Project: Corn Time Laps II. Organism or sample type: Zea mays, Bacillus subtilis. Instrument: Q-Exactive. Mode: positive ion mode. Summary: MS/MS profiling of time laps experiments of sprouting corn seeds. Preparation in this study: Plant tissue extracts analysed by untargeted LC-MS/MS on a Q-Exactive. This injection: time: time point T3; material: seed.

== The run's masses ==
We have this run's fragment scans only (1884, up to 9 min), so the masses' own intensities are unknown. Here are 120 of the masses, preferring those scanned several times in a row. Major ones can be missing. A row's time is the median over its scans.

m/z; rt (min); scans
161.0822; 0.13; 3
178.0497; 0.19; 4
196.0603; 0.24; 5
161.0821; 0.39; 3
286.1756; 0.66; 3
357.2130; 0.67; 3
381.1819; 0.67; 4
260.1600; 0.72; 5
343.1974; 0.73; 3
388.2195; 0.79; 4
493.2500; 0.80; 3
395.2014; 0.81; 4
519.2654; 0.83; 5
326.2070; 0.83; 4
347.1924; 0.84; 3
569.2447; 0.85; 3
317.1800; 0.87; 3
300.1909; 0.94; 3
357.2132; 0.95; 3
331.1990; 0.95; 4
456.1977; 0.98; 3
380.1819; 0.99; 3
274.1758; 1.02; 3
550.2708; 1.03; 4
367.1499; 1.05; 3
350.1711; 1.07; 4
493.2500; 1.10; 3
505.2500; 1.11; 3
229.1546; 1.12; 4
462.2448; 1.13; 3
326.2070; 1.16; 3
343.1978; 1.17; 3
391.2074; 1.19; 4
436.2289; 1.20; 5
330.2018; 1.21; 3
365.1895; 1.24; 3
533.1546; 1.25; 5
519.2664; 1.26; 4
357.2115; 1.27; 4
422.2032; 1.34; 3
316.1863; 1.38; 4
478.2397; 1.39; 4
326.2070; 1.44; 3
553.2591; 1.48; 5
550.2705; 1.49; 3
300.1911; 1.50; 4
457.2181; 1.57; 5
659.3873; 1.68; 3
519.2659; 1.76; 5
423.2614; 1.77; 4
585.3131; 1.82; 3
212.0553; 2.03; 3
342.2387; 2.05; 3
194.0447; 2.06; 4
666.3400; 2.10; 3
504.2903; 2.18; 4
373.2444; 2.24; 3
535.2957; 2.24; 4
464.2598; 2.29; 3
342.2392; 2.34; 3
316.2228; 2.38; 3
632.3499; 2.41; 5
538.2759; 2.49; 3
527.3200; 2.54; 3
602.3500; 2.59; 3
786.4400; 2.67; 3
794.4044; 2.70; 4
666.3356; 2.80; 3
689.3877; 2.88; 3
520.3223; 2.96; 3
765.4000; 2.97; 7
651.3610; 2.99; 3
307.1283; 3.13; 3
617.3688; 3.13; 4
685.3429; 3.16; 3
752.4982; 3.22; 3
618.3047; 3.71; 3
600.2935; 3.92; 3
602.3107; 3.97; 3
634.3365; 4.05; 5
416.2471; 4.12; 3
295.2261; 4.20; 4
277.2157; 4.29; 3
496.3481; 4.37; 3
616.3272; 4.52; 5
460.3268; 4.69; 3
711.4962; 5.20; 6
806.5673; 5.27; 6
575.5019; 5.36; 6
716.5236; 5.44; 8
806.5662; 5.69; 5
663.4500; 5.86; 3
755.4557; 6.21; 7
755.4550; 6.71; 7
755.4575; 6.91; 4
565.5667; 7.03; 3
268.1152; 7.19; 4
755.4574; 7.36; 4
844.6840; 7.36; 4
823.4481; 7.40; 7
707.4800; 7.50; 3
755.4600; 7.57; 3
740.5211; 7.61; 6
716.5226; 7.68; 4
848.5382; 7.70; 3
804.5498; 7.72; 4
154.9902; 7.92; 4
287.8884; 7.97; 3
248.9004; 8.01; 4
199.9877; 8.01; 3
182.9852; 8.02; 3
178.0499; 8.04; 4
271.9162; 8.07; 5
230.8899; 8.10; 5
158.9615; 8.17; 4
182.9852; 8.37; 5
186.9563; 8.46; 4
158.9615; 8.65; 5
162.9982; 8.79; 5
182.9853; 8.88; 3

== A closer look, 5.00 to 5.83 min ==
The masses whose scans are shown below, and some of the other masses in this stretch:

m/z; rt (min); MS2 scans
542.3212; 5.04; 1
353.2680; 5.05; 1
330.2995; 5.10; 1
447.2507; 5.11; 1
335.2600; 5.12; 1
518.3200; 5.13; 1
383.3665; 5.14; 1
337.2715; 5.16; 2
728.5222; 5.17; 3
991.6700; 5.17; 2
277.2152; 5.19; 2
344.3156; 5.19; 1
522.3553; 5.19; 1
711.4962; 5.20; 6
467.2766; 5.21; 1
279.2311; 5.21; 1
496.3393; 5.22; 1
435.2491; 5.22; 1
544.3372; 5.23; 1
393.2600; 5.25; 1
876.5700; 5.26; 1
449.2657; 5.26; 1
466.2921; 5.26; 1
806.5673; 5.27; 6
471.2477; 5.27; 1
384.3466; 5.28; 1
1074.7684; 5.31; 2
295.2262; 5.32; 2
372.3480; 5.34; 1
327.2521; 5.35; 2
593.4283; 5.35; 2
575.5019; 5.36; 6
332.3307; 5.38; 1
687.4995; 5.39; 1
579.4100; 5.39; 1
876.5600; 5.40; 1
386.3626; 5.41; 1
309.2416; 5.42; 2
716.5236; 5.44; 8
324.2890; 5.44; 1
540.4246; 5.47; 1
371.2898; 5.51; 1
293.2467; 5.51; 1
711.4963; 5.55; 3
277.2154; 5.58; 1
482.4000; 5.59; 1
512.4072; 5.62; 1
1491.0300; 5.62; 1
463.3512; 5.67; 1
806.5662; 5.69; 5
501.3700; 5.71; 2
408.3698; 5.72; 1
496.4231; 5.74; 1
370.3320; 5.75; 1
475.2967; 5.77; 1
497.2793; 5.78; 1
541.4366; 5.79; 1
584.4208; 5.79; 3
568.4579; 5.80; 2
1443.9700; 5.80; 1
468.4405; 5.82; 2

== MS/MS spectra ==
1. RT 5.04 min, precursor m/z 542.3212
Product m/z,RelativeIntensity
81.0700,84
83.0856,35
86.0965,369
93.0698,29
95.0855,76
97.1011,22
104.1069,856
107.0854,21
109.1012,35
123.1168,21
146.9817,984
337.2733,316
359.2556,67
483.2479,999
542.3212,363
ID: C26H50NNaO7P+; most likely C26H50NO7P as [M+Na]+. No structure assigned. Estimated probability 0.97. Class: Glycerophospholipids.
Assigned peaks:
542.3212 = C26H50NNaO7P+ (precursor)
483.2479 = C23H41NaO7P+
146.9817 = C2H5NaO4P+
104.1069 = C5H14NO+
95.0855 = C7H11+
86.0965 = C5H12N+
81.0700 = C6H9+

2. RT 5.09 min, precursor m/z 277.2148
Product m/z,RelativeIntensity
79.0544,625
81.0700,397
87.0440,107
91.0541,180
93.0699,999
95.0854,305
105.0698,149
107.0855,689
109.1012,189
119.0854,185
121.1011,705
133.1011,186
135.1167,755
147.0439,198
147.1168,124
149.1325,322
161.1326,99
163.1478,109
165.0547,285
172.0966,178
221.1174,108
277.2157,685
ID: Composition C18H29O2+; not identified further. Estimated probability 1.00.
Assigned peaks:
277.2157 = C18H29O2+ (precursor)
163.1478 = C12H19+
161.1326 = C12H17+
149.1325 = C11H17+
147.1168 = C11H15+
135.1167 = C10H15+
133.1011 = C10H13+
121.1011 = C9H13+
119.0854 = C9H11+
109.1012 = C8H13+
107.0855 = C8H11+
105.0698 = C8H9+
95.0854 = C7H11+
93.0699 = C7H9+
91.0541 = C7H7+
87.0440 = C4H7O2+
81.0700 = C6H9+
79.0544 = C6H7+

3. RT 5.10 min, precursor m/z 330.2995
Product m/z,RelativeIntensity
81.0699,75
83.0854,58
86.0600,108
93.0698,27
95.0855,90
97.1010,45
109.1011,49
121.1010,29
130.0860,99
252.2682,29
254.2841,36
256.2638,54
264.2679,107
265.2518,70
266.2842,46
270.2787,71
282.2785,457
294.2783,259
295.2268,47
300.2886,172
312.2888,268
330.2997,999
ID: Composition C19H40NO3+; not identified further. Estimated probability 0.99.
Assigned peaks:
330.2997 = C19H40NO3+ (precursor)
312.2888 = C19H38NO2+
300.2886 = C18H38NO2+
294.2783 = C19H36NO+
282.2785 = C18H36NO+
270.2787 = C17H36NO+
266.2842 = C18H36N+
265.2518 = C18H33O+
264.2679 = C18H34N+
256.2638 = C16H34NO+
254.2841 = C17H36N+
252.2682 = C17H34N+
130.0860 = C6H12NO2+
121.1010 = C9H13+
109.1011 = C8H13+
97.1010 = C7H13+
95.0855 = C7H11+
93.0698 = C7H9+
86.0600 = C4H8NO+
83.0854 = C6H11+
81.0699 = C6H9+

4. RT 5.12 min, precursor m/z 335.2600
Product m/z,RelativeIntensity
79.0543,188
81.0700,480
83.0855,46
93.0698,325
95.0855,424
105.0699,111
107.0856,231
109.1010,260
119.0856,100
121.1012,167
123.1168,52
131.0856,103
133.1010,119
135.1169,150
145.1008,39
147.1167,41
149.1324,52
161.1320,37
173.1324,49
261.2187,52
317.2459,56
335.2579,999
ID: A weak lead: MG 18:3, C21H36O4, [M+H-H2O]+. Estimated probability 0.69.
Assigned peaks:
335.2579 = C21H35O3+ (precursor)
317.2459 = C21H33O2+
173.1324 = C13H17+
161.1320 = C12H17+
149.1324 = C11H17+
147.1167 = C11H15+
145.1008 = C11H13+
135.1169 = C10H15+
133.1010 = C10H13+
131.0856 = C10H11+
123.1168 = C9H15+
121.1012 = C9H13+
119.0856 = C9H11+
109.1010 = C8H13+
107.0856 = C8H11+
105.0699 = C8H9+
95.0855 = C7H11+
93.0698 = C7H9+
83.0855 = C6H11+
81.0700 = C6H9+
79.0543 = C6H7+

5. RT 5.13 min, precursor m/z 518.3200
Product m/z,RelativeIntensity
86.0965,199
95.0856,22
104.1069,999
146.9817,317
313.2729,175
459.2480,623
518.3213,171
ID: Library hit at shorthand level: LPC 16:0 | C24H50NO7P | [M+Na]+. Compound class: lysophosphatidylcholine.
Assigned peaks:
518.3213 = C24H50NNaO7P+ (precursor)
459.2480 = C21H41NaO7P+
313.2729 = C19H37O3+
146.9817 = C2H5NaO4P+
104.1069 = C5H14NO+
95.0856 = C7H11+
86.0965 = C5H12N+

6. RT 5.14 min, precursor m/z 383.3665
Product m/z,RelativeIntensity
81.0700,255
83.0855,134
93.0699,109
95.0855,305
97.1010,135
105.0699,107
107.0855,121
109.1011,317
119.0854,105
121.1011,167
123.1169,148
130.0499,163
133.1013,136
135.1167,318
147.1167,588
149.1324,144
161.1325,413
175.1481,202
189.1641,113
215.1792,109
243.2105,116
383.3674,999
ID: Composition C28H47+; not identified further. Estimated probability 1.00. Class: Steroids and steroid derivatives.
Assigned peaks:
383.3674 = C28H47+ (precursor)
243.2105 = C18H27+
215.1792 = C16H23+
189.1641 = C14H21+
175.1481 = C13H19+
161.1325 = C12H17+
149.1324 = C11H17+
147.1167 = C11H15+
135.1167 = C10H15+
133.1013 = C10H13+
123.1169 = C9H15+
121.1011 = C9H13+
119.0854 = C9H11+
109.1011 = C8H13+
107.0855 = C8H11+
105.0699 = C8H9+
97.1010 = C7H13+
95.0855 = C7H11+
93.0699 = C7H9+
83.0855 = C6H11+
81.0700 = C6H9+

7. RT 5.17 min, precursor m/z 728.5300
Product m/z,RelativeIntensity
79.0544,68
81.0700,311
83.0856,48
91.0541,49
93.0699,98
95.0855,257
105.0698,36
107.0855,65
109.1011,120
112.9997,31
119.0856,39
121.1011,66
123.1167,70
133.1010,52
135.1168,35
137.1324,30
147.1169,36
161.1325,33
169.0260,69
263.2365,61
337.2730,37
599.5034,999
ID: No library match. Tentative formulas, best first: C40H74NO10+, score 0.44. Fragments with one fitting formula: 133.1010 C10H13+, 123.1167 C9H15+, 121.1011 C9H13+, 109.1011 C8H13+, 107.0855 C8H11+, 95.0855 C7H11+, 93.0699 C7H9+, 81.0700 C6H9+, 79.0544 C6H7+.

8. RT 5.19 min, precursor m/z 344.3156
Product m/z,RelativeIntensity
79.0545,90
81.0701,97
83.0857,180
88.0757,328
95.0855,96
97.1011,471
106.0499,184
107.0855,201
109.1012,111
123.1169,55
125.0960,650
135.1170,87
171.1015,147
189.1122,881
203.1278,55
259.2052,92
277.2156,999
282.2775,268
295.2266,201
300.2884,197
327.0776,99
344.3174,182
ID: Ion formula probably C20H42NO3+. Estimated probability 0.70.
Assigned peaks:
344.3174 = C20H42NO3+ (precursor)
300.2884 = C18H38NO2+
282.2775 = C18H36NO+
171.1015 = C9H15O3+
135.1170 = C10H15+
125.0960 = C8H13O+
123.1169 = C9H15+
109.1012 = C8H13+
107.0855 = C8H11+
97.1011 = C7H13+
95.0855 = C7H11+
83.0857 = C6H11+
81.0701 = C6H9+
79.0545 = C6H7+

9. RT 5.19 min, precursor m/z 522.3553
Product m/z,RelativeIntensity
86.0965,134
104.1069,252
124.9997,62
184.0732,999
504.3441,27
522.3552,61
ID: LPC 18:1, C26H52NO7P, [M+H]+; lysophosphatidylcholine by its class-specific fragments. Double-bond position and branching are not determined.
Assigned peaks:
522.3552 = C26H53NO7P+ (precursor)
184.0732 = C5H15NO4P+
124.9997 = C2H6O4P+
104.1069 = C5H14NO+
86.0965 = C5H12N+

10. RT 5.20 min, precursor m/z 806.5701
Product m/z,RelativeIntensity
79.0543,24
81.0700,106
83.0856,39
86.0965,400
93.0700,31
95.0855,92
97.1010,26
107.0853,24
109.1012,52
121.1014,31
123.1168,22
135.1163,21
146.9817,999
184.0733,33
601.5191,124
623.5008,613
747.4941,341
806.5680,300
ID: C44H82NNaO8P+; most likely C44H82NO8P as [M+Na]+. No structure assigned. Estimated probability 0.83. Class: Glycerophospholipids.
Assigned peaks:
806.5680 = C44H82NNaO8P+ (precursor)
747.4941 = C41H73NaO8P+
146.9817 = C2H5NaO4P+
109.1012 = C8H13+
95.0855 = C7H11+
86.0965 = C5H12N+
81.0700 = C6H9+

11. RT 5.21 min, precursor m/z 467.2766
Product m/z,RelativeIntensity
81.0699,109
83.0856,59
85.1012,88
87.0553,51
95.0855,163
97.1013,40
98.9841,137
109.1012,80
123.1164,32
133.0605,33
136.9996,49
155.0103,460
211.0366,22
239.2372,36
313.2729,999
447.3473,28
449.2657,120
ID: Ion formula probably C22H44O8P+. Estimated probability 0.68.
Assigned peaks:
449.2657 = C22H42O7P+
313.2729 = C19H37O3+
155.0103 = C3H8O5P+
136.9996 = C3H6O4P+
109.1012 = C8H13+
98.9841 = H4O4P+
95.0855 = C7H11+
85.1012 = C6H13+
83.0856 = C6H11+
81.0699 = C6H9+

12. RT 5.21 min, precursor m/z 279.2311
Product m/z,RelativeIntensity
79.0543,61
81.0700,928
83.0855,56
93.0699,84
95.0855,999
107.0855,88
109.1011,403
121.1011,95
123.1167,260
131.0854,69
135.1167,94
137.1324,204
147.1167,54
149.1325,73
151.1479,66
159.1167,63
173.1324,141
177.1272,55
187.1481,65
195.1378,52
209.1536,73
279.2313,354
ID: [M+H]+ of FA 18:3, C18H30O2; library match, given at the level the spectrum supports. (fatty acid).
Assigned peaks:
279.2313 = C18H31O2+ (precursor)
209.1536 = C13H21O2+
195.1378 = C12H19O2+
177.1272 = C12H17O+
151.1479 = C11H19+
149.1325 = C11H17+
147.1167 = C11H15+
137.1324 = C10H17+
135.1167 = C10H15+
131.0854 = C10H11+
123.1167 = C9H15+
121.1011 = C9H13+
109.1011 = C8H13+
107.0855 = C8H11+
95.0855 = C7H11+
93.0699 = C7H9+
83.0855 = C6H11+
81.0700 = C6H9+
79.0543 = C6H7+

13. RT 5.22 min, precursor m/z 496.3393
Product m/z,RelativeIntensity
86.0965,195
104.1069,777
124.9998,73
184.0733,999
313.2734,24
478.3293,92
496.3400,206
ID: lysophosphatidylcholine; LPC 16:0; C24H50NO7P; [M+H]+.
Assigned peaks:
496.3400 = C24H51NO7P+ (precursor)
478.3293 = C24H49NO6P+
184.0733 = C5H15NO4P+
124.9998 = C2H6O4P+
104.1069 = C5H14NO+
86.0965 = C5H12N+

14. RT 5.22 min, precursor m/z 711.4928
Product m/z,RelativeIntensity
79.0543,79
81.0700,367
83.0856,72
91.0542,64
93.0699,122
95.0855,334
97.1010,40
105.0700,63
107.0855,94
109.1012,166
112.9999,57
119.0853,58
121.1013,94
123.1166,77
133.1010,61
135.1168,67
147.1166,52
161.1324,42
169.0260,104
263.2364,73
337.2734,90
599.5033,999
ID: Tentatively CCCCCC=CCC=CCCCCCCCC(=O)OCC(COP(=O)(O)OC)OC(=O)CCCCCCCC=CCC=CCCCCC or a related isomer (C40H71O8P, [M+H]+). Estimated probability 0.57. Class: Glycerophospholipids.
Assigned peaks:
599.5033 = C39H67O4+
337.2734 = C21H37O3+
263.2364 = C18H31O+
169.0260 = C4H10O5P+
161.1324 = C12H17+
147.1166 = C11H15+
135.1168 = C10H15+
133.1010 = C10H13+
123.1166 = C9H15+
121.1013 = C9H13+
119.0853 = C9H11+
112.9999 = CH6O4P+
109.1012 = C8H13+
107.0855 = C8H11+
105.0700 = C8H9+
97.1010 = C7H13+
95.0855 = C7H11+
93.0699 = C7H9+
91.0542 = C7H7+
83.0856 = C6H11+
81.0700 = C6H9+
79.0543 = C6H7+

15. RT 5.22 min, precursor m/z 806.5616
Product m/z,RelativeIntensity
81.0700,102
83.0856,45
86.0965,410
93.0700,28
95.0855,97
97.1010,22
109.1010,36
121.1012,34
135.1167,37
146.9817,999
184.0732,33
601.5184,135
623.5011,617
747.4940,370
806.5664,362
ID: C44H82NNaO8P+; most likely C44H82NO8P as [M+Na]+. No structure assigned. Estimated probability 0.83. Class: Glycerophospholipids.
Assigned peaks:
806.5664 = C44H82NNaO8P+ (precursor)
747.4940 = C41H73NaO8P+
146.9817 = C2H5NaO4P+
95.0855 = C7H11+
86.0965 = C5H12N+
83.0856 = C6H11+
81.0700 = C6H9+

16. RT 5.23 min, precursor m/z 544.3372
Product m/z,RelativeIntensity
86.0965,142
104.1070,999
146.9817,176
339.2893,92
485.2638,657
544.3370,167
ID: Comes out with scan 9, and together they fit one molecule, C26H52NO7P, as [M+H]+ there and [M+Na]+ here. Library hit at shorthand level: LPC 18:1 | C26H52NO7P | [M+Na]+. Class: lysophosphatidylcholine.
Assigned peaks:
544.3370 = C26H52NNaO7P+ (precursor)
485.2638 = C23H43NaO7P+
146.9817 = C2H5NaO4P+
104.1070 = C5H14NO+
86.0965 = C5H12N+

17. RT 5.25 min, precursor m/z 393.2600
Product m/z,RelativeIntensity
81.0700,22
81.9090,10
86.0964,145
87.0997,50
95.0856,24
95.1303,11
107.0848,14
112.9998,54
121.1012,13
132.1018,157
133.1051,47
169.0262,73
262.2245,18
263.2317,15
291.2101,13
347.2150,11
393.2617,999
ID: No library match. No formula scored well. Fragments with one fitting formula: 121.1012 C9H13+, 95.0856 C7H11+, 86.0964 C5H12N+, 81.0700 C6H9+.

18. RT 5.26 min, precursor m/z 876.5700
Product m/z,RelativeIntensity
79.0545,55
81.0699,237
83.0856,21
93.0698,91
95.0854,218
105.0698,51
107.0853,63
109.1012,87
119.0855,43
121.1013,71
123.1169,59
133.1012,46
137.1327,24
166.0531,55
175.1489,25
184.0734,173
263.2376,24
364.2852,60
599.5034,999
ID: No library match. No formula scored well. Fragments with one fitting formula: 123.1169 C9H15+, 121.1013 C9H13+, 109.1012 C8H13+, 107.0853 C8H11+, 105.0698 C8H9+, 95.0854 C7H11+, 93.0698 C7H9+, 81.0699 C6H9+, 79.0545 C6H7+.

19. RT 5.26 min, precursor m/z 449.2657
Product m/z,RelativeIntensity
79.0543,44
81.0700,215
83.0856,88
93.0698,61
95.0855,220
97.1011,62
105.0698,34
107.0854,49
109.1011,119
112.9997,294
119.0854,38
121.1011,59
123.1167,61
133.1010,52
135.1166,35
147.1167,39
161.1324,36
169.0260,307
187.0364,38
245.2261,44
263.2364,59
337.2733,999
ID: C22H42O7P+; most likely C22H41O7P as [M+H]+. No structure assigned. Estimated probability 0.97. Class: Glycerophospholipids.
Assigned peaks:
337.2733 = C21H37O3+
263.2364 = C18H31O+
245.2261 = C18H29+
169.0260 = C4H10O5P+
133.1010 = C10H13+
123.1167 = C9H15+
121.1011 = C9H13+
112.9997 = CH6O4P+
109.1011 = C8H13+
107.0854 = C8H11+
97.1011 = C7H13+
95.0855 = C7H11+
93.0698 = C7H9+
83.0856 = C6H11+
81.0700 = C6H9+
79.0543 = C6H7+
Chance of each structure for C22H41O7P [M+H]+:
CCCCCC=CCC=CCCCCCCCC(=O)OCC(O)COP(=O)(O)OC 44%
CCCCCC=CCC=CCCCCCCCC(=O)OC(CO)COP(=O)(O)OC (in silico) 5%
none of these 51%

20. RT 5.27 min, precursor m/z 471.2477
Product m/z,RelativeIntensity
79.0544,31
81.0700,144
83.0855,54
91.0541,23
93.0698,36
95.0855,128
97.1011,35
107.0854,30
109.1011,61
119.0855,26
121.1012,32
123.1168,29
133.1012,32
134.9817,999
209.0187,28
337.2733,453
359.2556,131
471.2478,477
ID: Appears at about the same time as scan 19, and the two masses fit one molecule, C22H41O7P, as [M+H]+ there and [M+Na]+ here. So this ion is probably C22H41NaO7P+.
Assigned peaks:
471.2478 = C22H41NaO7P+ (precursor)
359.2556 = C21H36NaO3+
134.9817 = CH5NaO4P+
109.1011 = C8H13+
95.0855 = C7H11+
83.0855 = C6H11+
81.0700 = C6H9+
Chance of each structure for C22H41O7P [M+Na]+:
CCCCCC=CCC=CCCCCCCCC(=O)OCC(O)COP(=O)(O)OC 43%
CCCCCC=CCC=CCCCCCCCC(=O)OC(CO)COP(=O)(O)OC (in silico) 6%
none of these 51%

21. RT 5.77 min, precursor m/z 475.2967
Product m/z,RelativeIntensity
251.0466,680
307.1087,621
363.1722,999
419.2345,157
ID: Tentatively bis(2,4-ditert-butylphenyl) hydrogen phosphate, CC(C)(C)c1ccc(OP(=O)(O)Oc2ccc(C(C)(C)C)cc2C(C)(C)C)c(C(C)(C)C)c1 (C28H43O4P, [M+H]+). Estimated probability 0.59. Class: Organic phosphoric acids and derivatives.
Assigned peaks:
419.2345 = C24H36O4P+
363.1722 = C20H28O4P+
307.1087 = C16H20O4P+
251.0466 = C12H12O4P+
Chance of each structure for C28H43O4P [M+H]+:
bis(2,4-ditert-butylphenyl) hydrogen phosphate, CC(C)(C)c1ccc(OP(=O)(O)Oc2ccc(C(C)(C)C)cc2C(C)(C)C)c(C(C)(C)C)c1 59%
none of these 41%

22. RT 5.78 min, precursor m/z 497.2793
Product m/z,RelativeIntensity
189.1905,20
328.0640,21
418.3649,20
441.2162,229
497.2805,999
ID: Comes out with scan 21, and the two masses fit one molecule, C28H43O4P, as [M+H]+ there and [M+Na]+ here. Tentatively bis(2,4-ditert-butylphenyl) hydrogen phosphate, CC(C)(C)c1ccc(OP(=O)(O)Oc2ccc(C(C)(C)C)cc2C(C)(C)C)c(C(C)(C)C)c1 (C28H43O4P, [M+Na]+). Estimated probability 0.54. Class: Organic phosphoric acids and derivatives. This ion alone may not settle the call.
Assigned peaks:
497.2805 = C28H43NaO4P+ (precursor)
441.2162 = C24H35NaO4P+

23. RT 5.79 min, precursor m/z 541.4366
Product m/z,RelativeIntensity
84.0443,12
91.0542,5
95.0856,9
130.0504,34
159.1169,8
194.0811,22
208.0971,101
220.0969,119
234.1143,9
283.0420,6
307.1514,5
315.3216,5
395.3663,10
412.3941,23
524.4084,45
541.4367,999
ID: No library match. Tentative formulas, best first: C34H57N2O3+, score 0.75. Under C34H57N2O3+: assigned ions: 524.4084 C34H54NO3+, 412.3941 C29H50N+, 395.3663 C29H47+, 220.0969 C12H14NO3+, 208.0971 C11H14NO3+, 194.0811 C10H12NO3+, 159.1169 C12H15+, 130.0504 C5H8NO3+, 95.0856 C7H11+, 91.0542 C7H7+, 84.0443 C4H6NO+. Mass differences fit NH3 to 524.4084, C5H7NO3 to 412.3941.

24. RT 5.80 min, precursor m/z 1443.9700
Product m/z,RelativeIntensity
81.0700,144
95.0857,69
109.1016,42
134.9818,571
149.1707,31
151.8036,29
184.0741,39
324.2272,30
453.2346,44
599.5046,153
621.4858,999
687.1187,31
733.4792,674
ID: Ion formula probably C80H142NaO16P2+. This ion alone may not settle the call. Much of the strong signal is not assigned to this ion.

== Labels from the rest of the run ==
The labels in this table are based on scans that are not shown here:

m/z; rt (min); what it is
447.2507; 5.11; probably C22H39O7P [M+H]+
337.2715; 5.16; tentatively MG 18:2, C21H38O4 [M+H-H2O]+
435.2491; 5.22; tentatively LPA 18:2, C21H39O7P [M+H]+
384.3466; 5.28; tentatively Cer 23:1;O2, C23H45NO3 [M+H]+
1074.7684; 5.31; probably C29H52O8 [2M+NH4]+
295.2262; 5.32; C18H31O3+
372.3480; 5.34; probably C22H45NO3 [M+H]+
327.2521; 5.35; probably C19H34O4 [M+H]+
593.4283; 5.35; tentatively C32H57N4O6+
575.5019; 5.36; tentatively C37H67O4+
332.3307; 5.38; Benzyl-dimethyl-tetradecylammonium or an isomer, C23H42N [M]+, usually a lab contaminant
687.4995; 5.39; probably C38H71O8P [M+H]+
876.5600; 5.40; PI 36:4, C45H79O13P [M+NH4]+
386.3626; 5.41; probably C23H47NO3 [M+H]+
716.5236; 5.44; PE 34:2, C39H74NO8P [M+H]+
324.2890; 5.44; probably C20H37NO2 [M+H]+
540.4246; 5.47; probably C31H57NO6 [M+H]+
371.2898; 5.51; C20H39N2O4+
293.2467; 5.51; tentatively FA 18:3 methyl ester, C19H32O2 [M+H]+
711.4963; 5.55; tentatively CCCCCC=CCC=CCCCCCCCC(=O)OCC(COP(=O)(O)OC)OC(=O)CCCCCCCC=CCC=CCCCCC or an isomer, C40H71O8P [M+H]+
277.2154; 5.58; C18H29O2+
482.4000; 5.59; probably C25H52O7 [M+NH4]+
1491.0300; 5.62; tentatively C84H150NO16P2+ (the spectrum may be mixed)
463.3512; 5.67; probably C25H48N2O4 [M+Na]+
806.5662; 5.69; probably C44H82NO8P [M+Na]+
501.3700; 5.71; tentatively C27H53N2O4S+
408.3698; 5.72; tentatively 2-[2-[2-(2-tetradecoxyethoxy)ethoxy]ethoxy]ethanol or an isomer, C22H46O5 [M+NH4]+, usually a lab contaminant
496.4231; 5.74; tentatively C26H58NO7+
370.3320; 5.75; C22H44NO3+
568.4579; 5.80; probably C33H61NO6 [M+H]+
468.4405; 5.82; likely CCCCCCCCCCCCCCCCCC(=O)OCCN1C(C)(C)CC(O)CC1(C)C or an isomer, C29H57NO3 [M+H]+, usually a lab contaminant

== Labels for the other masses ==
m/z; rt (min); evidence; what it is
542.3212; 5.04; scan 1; probably C26H50NO7P [M+Na]+
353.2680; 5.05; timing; probably [M+H]+ of the molecule that gives 335.2600 (tentatively MG 18:3)
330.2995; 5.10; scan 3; C19H40NO3+
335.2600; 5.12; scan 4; tentatively MG 18:3, C21H36O4 [M+H-H2O]+
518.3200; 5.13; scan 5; putatively LPC 16:0, C24H50NO7P [M+Na]+
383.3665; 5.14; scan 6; C28H47+
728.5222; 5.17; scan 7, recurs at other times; unassigned (perhaps background, or a peak's tail)
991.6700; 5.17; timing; probably [2M+H]+ of the molecule that gives 496.3393 (LPC 16:0)
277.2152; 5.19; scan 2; C18H29O2+
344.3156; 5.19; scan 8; tentatively C20H42NO3+
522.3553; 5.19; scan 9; LPC 18:1, C26H52NO7P [M+H]+
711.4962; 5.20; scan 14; tentatively CCCCCC=CCC=CCCCCCCCC(=O)OCC(COP(=O)(O)OC)OC(=O)CCCCCCCC=CCC=CCCCCC or an isomer, C40H71O8P [M+H]+
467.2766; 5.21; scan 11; tentatively C22H44O8P+
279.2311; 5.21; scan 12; putatively FA 18:3, C18H30O2 [M+H]+
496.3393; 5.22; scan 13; LPC 16:0, C24H50NO7P [M+H]+
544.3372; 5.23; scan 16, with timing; probably [M+Na]+ of the molecule that gives 522.3553 (LPC 18:1)
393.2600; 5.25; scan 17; unassigned
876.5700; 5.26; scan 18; unassigned
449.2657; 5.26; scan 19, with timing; probably [M+H]+ of the molecule that gives 471.2477 (C22H41O7P)
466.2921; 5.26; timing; probably [M+NH4]+ of the molecule that gives 471.2477 (C22H41O7P)
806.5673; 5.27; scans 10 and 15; probably C44H82NO8P [M+Na]+
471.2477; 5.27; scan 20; probably C22H41O7P [M+Na]+
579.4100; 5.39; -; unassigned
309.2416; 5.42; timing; probably [M+H-H2O]+ of the molecule that gives 327.2521 (C19H34O4)
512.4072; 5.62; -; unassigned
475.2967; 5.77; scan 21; tentatively bis(2,4-ditert-butylphenyl) hydrogen phosphate, C28H43O4P [M+H]+, usually a lab contaminant
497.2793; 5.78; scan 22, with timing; probably [M+Na]+ of the molecule that gives 475.2967 (C28H43O4P), usually a lab contaminant
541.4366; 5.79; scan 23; unassigned
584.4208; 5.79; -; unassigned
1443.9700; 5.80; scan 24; tentatively C80H142NaO16P2+ (the spectrum may be mixed)

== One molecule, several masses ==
- At 5.12 min, 2 masses probably come from one molecule, tentatively MG 18:3 (C21H36O4): 335.2600 [M+H-H2O]+ and 353.2680 [M+H]+.
- At 5.19 min, 2 masses probably come from one molecule, LPC 18:1 (C26H52NO7P): 522.3553 [M+H]+ and 544.3372 [M+Na]+.
- At 5.22 min, 2 masses probably come from one molecule, LPC 16:0 (C24H50NO7P): 496.3393 [M+H]+ and 991.6700 [2M+H]+.
- At 5.27 min, 3 masses probably come from one molecule, C22H41O7P: 471.2477 [M+Na]+, 449.2657 [M+H]+ and 466.2921 [M+NH4]+.
- At 5.35 min, 2 masses probably come from one molecule, C19H34O4: 327.2521 [M+H]+ and 309.2416 [M+H-H2O]+.
- At 5.77 min, 2 masses probably come from one molecule, tentatively bis(2,4-ditert-butylphenyl) hydrogen phosphate (C28H43O4P), usually a lab contaminant: 475.2967 [M+H]+ and 497.2793 [M+Na]+.